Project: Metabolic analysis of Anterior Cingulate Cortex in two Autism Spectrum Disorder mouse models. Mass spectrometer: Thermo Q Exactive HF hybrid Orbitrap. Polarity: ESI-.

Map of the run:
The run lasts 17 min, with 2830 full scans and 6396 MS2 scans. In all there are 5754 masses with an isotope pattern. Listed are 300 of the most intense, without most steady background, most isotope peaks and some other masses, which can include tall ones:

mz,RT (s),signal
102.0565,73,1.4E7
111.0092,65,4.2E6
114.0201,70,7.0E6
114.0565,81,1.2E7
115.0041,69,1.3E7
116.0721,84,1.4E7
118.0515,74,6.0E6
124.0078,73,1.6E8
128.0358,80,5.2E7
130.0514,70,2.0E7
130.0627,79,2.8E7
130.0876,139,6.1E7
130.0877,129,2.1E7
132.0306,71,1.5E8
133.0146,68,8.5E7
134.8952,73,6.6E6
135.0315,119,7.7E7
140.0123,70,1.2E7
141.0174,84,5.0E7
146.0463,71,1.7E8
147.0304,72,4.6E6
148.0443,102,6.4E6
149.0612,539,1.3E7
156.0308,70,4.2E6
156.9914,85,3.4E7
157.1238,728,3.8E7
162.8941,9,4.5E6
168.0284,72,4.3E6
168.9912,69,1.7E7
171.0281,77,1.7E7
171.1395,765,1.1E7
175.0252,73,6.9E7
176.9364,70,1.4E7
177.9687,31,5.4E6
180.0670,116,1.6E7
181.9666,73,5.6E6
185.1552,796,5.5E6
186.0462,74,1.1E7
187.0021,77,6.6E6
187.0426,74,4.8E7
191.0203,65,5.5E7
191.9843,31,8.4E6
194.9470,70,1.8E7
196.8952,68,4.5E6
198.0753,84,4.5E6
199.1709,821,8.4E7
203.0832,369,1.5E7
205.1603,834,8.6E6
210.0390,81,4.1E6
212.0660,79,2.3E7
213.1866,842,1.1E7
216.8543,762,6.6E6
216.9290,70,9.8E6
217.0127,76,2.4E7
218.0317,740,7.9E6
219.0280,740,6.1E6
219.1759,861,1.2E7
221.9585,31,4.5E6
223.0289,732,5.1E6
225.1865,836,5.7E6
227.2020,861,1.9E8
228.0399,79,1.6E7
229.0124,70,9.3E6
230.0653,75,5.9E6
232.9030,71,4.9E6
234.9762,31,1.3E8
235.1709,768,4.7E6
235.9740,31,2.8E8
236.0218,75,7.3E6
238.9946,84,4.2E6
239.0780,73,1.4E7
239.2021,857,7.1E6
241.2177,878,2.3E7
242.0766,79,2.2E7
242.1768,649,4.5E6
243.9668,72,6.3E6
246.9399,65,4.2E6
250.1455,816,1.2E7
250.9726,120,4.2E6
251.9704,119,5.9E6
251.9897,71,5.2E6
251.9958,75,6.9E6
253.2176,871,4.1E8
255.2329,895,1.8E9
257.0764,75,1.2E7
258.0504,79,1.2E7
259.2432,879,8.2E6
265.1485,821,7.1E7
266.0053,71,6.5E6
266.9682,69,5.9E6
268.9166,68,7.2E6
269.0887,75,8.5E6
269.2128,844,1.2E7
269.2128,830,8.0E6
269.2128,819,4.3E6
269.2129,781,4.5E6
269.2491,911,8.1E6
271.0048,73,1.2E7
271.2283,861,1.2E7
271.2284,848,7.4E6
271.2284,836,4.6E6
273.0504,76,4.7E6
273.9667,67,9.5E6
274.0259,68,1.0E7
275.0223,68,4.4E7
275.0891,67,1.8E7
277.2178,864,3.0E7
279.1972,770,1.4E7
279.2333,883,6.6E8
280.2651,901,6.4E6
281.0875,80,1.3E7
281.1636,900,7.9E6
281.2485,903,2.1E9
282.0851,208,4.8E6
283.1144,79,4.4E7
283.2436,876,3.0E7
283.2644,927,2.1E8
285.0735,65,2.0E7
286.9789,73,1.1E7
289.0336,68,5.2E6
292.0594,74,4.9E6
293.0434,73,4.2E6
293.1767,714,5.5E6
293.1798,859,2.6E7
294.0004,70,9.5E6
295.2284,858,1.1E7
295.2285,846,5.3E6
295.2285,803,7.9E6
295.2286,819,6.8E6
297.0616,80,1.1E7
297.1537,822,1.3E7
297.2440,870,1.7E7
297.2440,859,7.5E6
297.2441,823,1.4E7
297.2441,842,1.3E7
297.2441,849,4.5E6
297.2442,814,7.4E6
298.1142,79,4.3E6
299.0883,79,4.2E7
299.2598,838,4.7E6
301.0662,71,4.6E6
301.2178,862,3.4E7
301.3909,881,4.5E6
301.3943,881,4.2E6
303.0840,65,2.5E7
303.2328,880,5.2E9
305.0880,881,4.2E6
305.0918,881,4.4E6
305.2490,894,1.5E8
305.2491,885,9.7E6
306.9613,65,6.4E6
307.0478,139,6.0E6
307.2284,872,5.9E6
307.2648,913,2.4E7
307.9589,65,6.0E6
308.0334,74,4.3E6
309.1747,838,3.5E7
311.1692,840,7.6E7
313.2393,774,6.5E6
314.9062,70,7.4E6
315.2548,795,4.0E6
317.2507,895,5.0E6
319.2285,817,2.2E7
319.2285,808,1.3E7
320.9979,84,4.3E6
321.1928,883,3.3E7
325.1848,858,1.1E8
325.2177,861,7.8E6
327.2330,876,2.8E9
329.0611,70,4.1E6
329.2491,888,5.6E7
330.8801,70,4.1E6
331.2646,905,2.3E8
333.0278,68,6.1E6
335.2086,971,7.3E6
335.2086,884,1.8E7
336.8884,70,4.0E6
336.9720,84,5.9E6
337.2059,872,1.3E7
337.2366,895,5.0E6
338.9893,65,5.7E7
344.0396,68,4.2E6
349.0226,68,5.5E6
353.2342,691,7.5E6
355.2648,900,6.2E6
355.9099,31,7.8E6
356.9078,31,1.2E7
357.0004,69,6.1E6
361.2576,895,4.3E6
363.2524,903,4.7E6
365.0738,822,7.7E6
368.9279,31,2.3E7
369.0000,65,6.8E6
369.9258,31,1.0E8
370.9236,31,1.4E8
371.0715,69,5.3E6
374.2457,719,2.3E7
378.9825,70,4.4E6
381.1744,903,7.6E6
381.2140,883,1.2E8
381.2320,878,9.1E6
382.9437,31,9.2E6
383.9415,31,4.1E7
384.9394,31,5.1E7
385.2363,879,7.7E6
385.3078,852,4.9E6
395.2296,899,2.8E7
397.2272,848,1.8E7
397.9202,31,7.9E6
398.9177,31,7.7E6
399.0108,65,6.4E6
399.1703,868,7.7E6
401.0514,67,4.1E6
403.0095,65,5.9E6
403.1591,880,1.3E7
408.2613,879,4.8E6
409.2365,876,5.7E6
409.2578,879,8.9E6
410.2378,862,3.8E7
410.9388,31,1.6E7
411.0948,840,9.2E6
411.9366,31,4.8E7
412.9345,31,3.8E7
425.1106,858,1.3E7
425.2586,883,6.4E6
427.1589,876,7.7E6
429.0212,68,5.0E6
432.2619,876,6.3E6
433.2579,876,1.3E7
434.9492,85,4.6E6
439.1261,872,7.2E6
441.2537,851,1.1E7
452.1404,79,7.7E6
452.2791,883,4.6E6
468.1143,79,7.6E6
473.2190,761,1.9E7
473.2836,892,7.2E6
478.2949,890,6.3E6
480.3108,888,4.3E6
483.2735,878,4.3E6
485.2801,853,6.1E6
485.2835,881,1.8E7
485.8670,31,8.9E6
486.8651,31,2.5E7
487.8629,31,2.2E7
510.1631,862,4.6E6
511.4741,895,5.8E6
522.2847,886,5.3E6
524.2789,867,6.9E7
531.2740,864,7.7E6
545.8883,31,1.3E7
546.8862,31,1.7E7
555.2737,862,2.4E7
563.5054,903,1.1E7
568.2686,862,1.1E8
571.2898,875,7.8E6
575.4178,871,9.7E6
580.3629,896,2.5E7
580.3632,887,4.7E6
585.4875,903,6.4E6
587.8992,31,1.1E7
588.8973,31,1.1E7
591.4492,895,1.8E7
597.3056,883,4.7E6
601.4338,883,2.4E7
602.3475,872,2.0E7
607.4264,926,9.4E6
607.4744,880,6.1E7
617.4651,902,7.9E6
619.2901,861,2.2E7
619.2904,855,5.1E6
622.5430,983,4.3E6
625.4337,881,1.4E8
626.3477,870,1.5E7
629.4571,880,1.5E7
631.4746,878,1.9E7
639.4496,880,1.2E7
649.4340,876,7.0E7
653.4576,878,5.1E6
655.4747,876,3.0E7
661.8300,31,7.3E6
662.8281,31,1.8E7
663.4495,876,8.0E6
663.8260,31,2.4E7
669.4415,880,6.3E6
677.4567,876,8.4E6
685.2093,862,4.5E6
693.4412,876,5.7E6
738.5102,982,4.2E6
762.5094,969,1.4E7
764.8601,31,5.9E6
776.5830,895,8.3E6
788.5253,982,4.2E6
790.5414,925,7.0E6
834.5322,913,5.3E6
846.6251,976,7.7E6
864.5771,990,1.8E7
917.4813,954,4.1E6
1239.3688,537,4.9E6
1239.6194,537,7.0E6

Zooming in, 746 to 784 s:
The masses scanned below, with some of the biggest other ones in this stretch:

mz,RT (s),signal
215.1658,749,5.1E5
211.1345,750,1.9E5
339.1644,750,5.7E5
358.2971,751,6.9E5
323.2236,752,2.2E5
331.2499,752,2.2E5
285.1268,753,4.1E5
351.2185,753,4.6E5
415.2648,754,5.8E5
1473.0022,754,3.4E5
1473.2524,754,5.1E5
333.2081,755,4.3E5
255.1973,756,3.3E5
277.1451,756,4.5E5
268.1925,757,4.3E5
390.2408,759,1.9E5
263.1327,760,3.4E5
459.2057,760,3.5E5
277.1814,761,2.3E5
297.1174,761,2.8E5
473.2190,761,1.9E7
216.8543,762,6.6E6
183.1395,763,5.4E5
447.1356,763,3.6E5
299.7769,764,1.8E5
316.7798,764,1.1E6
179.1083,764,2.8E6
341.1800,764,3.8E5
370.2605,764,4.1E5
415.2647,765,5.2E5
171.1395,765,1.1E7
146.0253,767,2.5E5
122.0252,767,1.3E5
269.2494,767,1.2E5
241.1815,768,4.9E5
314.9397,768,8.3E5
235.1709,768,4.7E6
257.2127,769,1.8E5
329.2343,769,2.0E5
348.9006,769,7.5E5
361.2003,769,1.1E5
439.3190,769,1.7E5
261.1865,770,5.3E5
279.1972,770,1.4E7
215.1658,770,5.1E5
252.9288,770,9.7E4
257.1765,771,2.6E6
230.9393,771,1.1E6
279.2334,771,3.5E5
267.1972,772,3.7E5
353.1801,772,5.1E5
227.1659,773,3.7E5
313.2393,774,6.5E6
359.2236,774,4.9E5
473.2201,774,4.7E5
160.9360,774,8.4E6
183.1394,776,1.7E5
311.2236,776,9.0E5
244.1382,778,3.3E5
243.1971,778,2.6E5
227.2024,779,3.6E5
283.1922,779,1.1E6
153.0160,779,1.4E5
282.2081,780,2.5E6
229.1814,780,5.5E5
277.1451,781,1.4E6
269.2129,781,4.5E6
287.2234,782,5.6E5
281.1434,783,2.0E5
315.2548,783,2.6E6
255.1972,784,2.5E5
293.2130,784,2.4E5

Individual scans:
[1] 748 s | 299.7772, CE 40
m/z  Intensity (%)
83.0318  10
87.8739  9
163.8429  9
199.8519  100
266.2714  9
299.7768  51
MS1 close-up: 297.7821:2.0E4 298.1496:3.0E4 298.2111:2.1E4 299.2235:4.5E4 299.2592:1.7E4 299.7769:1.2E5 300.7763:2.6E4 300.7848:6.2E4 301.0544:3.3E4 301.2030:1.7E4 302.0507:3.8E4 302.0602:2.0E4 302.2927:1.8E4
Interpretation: Reads as inorganic or metal-containing ion. Estimated probability 0.65.

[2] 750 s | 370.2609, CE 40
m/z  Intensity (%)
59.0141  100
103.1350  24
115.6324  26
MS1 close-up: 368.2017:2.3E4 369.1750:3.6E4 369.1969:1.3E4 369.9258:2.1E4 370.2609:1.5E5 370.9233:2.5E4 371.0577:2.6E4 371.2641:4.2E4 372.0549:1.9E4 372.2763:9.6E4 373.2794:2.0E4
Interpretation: Composition C20H36NO5-; not identified further. This scan alone may not settle the call. Estimated probability 0.95.
Annotated peaks: 59.0141 C2H3O2-

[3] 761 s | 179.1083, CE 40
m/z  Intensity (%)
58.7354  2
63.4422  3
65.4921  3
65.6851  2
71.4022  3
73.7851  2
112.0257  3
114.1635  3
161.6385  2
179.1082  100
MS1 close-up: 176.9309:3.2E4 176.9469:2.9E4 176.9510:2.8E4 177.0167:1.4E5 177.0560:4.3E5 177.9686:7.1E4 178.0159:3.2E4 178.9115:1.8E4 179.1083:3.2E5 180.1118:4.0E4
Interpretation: Tentative composition C11H15O2-. This scan alone may not settle the call.

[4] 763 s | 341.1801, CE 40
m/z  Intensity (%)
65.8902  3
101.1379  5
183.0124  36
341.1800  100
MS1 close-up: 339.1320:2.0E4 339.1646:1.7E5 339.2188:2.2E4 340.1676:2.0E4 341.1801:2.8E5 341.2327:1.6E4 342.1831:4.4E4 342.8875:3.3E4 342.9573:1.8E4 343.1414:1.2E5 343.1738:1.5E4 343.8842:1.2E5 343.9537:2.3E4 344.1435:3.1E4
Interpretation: Tentative composition C18H29O4S-. Estimated probability 0.72.
Annotated peaks: 183.0124 C8H7O3S- | 341.1800 precursor

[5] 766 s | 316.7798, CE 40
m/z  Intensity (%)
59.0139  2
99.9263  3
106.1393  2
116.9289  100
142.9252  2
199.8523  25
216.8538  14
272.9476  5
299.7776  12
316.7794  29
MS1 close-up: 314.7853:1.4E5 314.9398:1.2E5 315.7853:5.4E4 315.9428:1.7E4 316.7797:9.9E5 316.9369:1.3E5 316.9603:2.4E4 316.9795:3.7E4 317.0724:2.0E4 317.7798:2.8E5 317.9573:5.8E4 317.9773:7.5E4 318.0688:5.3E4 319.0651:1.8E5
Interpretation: Reads as inorganic or metal-containing ion. Estimated probability 0.80.

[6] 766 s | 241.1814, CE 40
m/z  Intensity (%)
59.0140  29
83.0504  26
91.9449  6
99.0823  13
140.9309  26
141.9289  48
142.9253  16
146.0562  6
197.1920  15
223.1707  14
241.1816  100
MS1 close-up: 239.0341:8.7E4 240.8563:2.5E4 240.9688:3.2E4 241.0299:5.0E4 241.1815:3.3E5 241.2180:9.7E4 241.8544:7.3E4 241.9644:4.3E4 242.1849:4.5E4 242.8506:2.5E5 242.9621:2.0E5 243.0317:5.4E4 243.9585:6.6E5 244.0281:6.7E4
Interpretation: C14H25O3-; most likely C14H26O3 as [M-H]-. No structure assigned.

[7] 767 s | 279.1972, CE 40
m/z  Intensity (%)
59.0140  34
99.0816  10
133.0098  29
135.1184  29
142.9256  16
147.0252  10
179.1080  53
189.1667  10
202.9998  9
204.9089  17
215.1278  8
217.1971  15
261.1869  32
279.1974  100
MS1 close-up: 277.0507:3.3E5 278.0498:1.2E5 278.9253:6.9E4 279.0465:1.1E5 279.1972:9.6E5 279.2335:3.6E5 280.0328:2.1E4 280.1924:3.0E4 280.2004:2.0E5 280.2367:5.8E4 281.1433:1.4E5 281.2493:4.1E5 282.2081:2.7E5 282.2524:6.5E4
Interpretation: A weak lead: FA 17:3;O, C17H28O3, [M-H]-. Estimated probability 0.70.
Annotated peaks: 59.0140 C2H3O2- | 99.0816 C6H11O- | 135.1184 C10H15- | 179.1080 C11H15O2- | 217.1971 C16H25- | 261.1869 C17H25O2- | 279.1974 precursor

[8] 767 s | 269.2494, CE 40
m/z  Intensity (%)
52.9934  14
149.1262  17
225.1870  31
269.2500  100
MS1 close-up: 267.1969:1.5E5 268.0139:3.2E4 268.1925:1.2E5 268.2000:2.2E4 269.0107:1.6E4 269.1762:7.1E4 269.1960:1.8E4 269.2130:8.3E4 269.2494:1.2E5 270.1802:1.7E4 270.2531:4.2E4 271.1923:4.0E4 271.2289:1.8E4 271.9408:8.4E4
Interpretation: Composition C17H33O2-; not identified further. The spectrum may be mixed.

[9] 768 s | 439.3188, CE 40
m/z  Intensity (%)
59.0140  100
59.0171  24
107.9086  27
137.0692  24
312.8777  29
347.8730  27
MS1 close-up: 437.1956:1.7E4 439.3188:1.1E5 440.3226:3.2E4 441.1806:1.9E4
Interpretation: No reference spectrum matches. Ranked ion formulas (unconfirmed): C24H43N2O5-, score 0.45.

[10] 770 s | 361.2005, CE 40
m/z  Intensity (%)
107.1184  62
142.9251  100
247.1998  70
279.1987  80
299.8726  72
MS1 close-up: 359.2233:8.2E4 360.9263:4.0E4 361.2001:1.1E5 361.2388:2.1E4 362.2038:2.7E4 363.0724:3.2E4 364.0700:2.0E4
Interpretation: Comes out with scan 7, and the two masses fit one molecule, C17H28O3, as [M-H]- there and [M-H+CH3COONa]- here. That would make the ion C19H30NaO5-.

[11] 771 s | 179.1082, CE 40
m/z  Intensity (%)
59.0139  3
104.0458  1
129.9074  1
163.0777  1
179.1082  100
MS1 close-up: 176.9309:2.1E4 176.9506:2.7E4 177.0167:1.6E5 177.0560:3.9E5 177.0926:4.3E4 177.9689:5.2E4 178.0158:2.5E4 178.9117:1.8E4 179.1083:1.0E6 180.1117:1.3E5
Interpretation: Composition C11H15O2-; not identified further. Estimated probability 0.98.
Annotated peaks: 59.0139 C2H3O2- | 163.0777 C10H11O2- | 179.1082 precursor

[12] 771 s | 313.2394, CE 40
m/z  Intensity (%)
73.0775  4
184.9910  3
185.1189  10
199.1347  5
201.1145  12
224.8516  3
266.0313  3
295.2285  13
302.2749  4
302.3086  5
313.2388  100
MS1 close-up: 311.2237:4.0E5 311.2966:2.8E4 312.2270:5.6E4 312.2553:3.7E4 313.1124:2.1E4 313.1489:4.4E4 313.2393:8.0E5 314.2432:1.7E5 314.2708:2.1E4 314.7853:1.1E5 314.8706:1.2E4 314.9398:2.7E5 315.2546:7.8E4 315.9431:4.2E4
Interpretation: C18H33O4-; most likely C18H34O4 as [M-H]-. No structure assigned. Estimated probability 0.96. Class: Fatty Acyls.
Annotated peaks: 185.1189 C10H17O3- | 199.1347 C11H19O3- | 201.1145 C10H17O4- | 295.2285 C18H31O3- | 313.2388 precursor

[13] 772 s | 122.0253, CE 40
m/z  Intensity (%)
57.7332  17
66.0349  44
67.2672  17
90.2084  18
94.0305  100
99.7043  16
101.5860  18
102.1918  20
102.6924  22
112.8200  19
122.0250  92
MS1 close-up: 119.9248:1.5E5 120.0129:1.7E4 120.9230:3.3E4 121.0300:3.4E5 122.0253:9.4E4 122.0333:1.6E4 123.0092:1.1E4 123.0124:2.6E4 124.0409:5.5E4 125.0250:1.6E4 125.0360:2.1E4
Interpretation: C6H4NO2-; most likely C6H5NO2 as [M-H]-. No structure assigned.

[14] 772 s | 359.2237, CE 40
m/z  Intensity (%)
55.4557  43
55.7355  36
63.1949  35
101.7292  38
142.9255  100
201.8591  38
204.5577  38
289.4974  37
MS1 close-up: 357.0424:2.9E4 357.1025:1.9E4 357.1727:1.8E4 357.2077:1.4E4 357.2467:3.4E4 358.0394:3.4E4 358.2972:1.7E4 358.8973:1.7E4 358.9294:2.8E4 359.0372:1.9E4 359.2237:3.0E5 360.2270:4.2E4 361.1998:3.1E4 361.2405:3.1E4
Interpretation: Tentative composition C22H31O4-. This scan alone may not settle the call. Some main peaks are unassigned, so the spectrum may be mixed.

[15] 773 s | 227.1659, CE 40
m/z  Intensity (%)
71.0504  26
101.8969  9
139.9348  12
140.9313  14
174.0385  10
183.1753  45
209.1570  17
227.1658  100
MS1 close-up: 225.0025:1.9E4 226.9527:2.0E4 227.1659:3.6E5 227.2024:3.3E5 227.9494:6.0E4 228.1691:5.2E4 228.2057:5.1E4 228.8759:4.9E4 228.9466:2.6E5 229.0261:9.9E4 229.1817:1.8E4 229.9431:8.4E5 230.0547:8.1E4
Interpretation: Composition C13H23O3-; not identified further. This scan alone may not settle the call. Estimated probability 0.97.
Annotated peaks: 71.0504 C4H7O- | 183.1753 C12H23O- | 227.1658 precursor

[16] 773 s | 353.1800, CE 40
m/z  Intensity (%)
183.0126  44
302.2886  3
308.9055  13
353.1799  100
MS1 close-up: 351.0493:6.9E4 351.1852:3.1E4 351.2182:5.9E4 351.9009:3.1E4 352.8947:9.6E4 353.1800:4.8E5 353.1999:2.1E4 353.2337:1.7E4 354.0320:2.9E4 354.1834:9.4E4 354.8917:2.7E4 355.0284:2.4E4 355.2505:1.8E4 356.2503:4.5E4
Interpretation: Tentative composition C19H29O4S-. Estimated probability 0.50.
Annotated peaks: 183.0126 C8H7O3S- | 353.1799 precursor

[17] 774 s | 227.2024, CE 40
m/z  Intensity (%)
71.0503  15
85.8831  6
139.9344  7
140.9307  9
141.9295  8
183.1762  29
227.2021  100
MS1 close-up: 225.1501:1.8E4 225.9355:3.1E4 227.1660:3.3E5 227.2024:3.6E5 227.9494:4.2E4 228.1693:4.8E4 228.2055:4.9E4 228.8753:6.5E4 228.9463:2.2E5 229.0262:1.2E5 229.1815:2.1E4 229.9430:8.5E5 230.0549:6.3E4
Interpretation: C14H27O2-; most likely C14H28O2 as [M-H]-. No structure assigned. Estimated probability 0.98. Class: Fatty Acyls.
Annotated peaks: 71.0503 C4H7O- | 183.1762 C12H23O- | 227.2021 precursor
Chance of each structure for C14H28O2 [M-H]-: Myristic acid, CCCCCCCCCCCCCC(=O)O 26% | 2-hydroxytetradecan-3-one, CCCCCCCCCCCC(=O)C(C)O 3% | not listed 71%

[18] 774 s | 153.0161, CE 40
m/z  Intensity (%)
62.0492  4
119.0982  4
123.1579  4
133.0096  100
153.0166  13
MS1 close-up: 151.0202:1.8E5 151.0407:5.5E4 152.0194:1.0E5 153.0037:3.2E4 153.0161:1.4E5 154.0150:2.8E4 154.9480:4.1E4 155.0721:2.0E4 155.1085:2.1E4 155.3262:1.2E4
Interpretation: Tentative composition C8H3F2O-. This scan alone may not settle the call. Estimated probability 0.73.

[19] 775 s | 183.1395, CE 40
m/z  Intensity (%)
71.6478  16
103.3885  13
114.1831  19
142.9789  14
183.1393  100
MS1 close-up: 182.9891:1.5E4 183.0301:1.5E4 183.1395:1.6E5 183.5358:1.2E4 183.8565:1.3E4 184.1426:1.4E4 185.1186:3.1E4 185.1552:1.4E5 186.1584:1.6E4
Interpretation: Tentative composition C11H19O2-. This scan alone may not settle the call.

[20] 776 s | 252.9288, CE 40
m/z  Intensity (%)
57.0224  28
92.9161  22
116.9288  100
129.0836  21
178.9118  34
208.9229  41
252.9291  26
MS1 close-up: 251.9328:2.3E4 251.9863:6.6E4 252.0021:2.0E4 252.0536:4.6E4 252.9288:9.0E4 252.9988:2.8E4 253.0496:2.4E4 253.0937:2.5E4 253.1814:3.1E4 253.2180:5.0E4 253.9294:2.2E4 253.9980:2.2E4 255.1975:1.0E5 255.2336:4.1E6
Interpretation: Reads as inorganic or metal-containing ion. Estimated probability 0.80. The spectrum may be mixed.

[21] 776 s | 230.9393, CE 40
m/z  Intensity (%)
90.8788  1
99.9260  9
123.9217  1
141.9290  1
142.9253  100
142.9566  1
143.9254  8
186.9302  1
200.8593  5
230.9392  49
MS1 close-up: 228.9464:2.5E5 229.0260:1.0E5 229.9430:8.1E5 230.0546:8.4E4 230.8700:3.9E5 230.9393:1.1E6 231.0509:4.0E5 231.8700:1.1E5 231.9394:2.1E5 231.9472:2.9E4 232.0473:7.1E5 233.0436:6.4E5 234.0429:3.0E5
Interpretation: Reads as inorganic or metal-containing ion. Estimated probability 0.80.

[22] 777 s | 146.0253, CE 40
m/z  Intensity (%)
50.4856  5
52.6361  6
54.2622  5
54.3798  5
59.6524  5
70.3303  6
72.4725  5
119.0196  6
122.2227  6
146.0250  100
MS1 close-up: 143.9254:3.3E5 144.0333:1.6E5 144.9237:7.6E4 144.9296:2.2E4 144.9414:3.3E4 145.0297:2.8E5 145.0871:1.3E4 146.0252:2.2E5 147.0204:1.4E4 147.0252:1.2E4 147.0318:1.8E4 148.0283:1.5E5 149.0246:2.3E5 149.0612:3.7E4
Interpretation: Tentative composition C8H4NO2-. This scan alone may not settle the call.

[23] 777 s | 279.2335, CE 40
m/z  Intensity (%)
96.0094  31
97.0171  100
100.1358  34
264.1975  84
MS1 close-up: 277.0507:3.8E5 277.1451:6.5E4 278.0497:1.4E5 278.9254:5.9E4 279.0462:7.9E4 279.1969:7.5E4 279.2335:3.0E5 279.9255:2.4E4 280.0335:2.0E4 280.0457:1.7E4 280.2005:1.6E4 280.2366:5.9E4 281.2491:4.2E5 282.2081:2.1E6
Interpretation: Tentative composition C18H31O2-. This scan alone may not settle the call. Some main peaks are unassigned, so the spectrum may be mixed.

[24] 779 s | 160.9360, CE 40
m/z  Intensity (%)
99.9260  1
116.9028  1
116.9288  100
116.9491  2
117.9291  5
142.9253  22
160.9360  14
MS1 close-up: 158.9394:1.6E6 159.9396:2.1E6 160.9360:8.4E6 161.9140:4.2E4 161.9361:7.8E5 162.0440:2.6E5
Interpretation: Reads as inorganic or metal-containing ion. Estimated probability 0.80.

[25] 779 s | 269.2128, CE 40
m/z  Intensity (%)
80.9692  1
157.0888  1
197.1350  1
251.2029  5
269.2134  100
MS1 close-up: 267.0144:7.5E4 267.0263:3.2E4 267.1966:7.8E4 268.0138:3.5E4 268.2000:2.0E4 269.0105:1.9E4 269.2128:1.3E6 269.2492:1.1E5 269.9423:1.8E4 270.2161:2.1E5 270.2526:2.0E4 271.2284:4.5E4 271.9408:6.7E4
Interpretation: Composition C16H29O3-; not identified further. Estimated probability 0.98.
Annotated peaks: 251.2029 C16H27O2- | 269.2134 precursor

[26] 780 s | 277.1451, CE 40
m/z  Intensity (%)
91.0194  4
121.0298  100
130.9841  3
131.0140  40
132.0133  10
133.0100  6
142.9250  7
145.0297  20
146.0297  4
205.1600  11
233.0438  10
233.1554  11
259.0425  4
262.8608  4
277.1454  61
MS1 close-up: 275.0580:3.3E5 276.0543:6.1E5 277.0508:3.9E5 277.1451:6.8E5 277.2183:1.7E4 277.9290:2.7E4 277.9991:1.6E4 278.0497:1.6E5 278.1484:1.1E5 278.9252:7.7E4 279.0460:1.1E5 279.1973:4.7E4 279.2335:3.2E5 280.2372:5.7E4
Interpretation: C16H21O4-; most likely C16H22O4 as [M-H]-. No structure assigned. Estimated probability 0.99. Class: Benzene and substituted derivatives.
Annotated peaks: 121.0298 C7H5O2- | 145.0297 C9H5O2- | 205.1600 C14H21O- | 233.1554 C15H21O2- | 277.1454 precursor
Chance of each structure for C16H22O4 [M-H]-: Mono(2-ethylhexyl) terephthalate, CCCCC(CC)COC(=O)c1ccc(C(=O)O)cc1 29% | 3-(2-ethylhexoxycarbonyl)benzoic acid, CCCCC(CC)COC(=O)c1cccc(C(=O)O)c1 5% | 4-octoxycarbonylbenzoic acid, CCCCCCCCOC(=O)c1ccc(C(=O)O)cc1 4% | not listed 62%

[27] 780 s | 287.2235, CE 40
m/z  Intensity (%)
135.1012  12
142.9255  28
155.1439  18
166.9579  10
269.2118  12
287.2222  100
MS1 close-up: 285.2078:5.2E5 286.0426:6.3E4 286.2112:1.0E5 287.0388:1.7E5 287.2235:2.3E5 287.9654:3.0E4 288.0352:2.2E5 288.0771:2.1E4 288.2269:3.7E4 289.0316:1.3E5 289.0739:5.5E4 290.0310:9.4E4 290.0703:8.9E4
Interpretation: Composition C16H31O4-; not identified further. The spectrum may be mixed.

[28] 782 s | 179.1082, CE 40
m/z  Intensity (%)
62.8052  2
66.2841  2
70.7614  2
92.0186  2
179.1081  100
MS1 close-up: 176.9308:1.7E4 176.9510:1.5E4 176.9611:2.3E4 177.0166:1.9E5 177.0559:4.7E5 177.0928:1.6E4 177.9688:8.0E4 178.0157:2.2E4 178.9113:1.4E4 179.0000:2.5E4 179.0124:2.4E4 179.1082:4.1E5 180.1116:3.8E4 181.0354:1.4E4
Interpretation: Tentative composition C11H15O2-. This scan alone may not settle the call.

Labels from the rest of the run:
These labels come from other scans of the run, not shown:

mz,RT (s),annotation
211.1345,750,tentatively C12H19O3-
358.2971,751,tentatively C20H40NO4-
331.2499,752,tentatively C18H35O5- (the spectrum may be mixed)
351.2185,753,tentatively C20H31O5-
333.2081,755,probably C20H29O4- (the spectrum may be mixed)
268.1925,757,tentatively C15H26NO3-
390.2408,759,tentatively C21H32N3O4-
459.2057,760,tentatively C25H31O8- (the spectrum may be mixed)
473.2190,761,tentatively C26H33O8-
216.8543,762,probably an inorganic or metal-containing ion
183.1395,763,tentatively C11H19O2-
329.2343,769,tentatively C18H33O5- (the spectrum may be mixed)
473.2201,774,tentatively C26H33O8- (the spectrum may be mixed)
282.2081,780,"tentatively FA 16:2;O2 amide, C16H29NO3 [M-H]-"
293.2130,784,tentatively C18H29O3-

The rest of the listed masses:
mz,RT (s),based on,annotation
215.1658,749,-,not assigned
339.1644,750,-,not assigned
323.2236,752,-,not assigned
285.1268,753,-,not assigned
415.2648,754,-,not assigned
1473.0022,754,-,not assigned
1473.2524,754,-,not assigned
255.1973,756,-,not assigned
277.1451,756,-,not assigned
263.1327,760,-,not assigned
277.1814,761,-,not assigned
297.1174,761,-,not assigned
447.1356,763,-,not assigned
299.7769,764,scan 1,probably an inorganic or metal-containing ion
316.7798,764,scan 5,probably an inorganic or metal-containing ion
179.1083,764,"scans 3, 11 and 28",tentatively C11H15O2-
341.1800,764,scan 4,tentatively C18H29O4S-
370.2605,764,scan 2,probably C20H36NO5-
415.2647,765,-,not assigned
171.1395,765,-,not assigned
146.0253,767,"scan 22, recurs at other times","tentatively C8H4NO2- (perhaps background, or a peak's tail)"
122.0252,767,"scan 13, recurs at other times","probably C6H5NO2 [M-H]- (perhaps background, or a peak's tail)"
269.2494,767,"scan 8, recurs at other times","probably C17H33O2- (the spectrum may be mixed) (perhaps background, or a peak's tail)"
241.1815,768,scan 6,probably C14H26O3 [M-H]-
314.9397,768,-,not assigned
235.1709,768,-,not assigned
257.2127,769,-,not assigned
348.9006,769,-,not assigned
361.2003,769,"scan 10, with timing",probably [M-H+CH3COONa]- of the molecule that gives 279.1972 (tentatively FA 17:3;O)
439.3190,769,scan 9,not assigned
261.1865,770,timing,probably [M-H-H2O]- of the molecule that gives 279.1972 (tentatively FA 17:3;O)
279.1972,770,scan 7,"tentatively FA 17:3;O, C17H28O3 [M-H]-"
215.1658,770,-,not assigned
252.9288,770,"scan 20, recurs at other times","probably an inorganic or metal-containing ion (perhaps background, or a peak's tail)"
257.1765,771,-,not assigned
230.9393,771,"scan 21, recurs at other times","probably an inorganic or metal-containing ion (perhaps background, or a peak's tail)"
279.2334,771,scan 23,tentatively C18H31O2- (the spectrum may be mixed)
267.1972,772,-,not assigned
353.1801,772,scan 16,tentatively C19H29O4S-
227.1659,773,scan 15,probably C13H23O3-
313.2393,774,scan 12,probably C18H34O4 [M-H]-
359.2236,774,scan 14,tentatively C22H31O4- (the spectrum may be mixed)
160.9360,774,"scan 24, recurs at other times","probably an inorganic or metal-containing ion (perhaps background, or a peak's tail)"
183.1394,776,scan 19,tentatively C11H19O2-
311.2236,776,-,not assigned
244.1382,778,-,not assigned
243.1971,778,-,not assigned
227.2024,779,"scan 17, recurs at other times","probably C14H28O2 [M-H]- (perhaps background, or a peak's tail)"
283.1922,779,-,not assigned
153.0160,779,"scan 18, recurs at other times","tentatively C8H3F2O- (perhaps background, or a peak's tail)"
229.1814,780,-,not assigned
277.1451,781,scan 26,probably C16H22O4 [M-H]-
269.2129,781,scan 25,C16H29O3-
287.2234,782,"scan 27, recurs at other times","probably C16H31O4- (the spectrum may be mixed) (perhaps background, or a peak's tail)"
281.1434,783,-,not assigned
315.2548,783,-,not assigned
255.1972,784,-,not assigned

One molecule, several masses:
- At 770 s, 3 masses probably come from one molecule, tentatively FA 17:3;O (C17H28O3): 279.1972 [M-H]-, 361.2003 [M-H+CH3COONa]- and 261.1865 [M-H-H2O]-.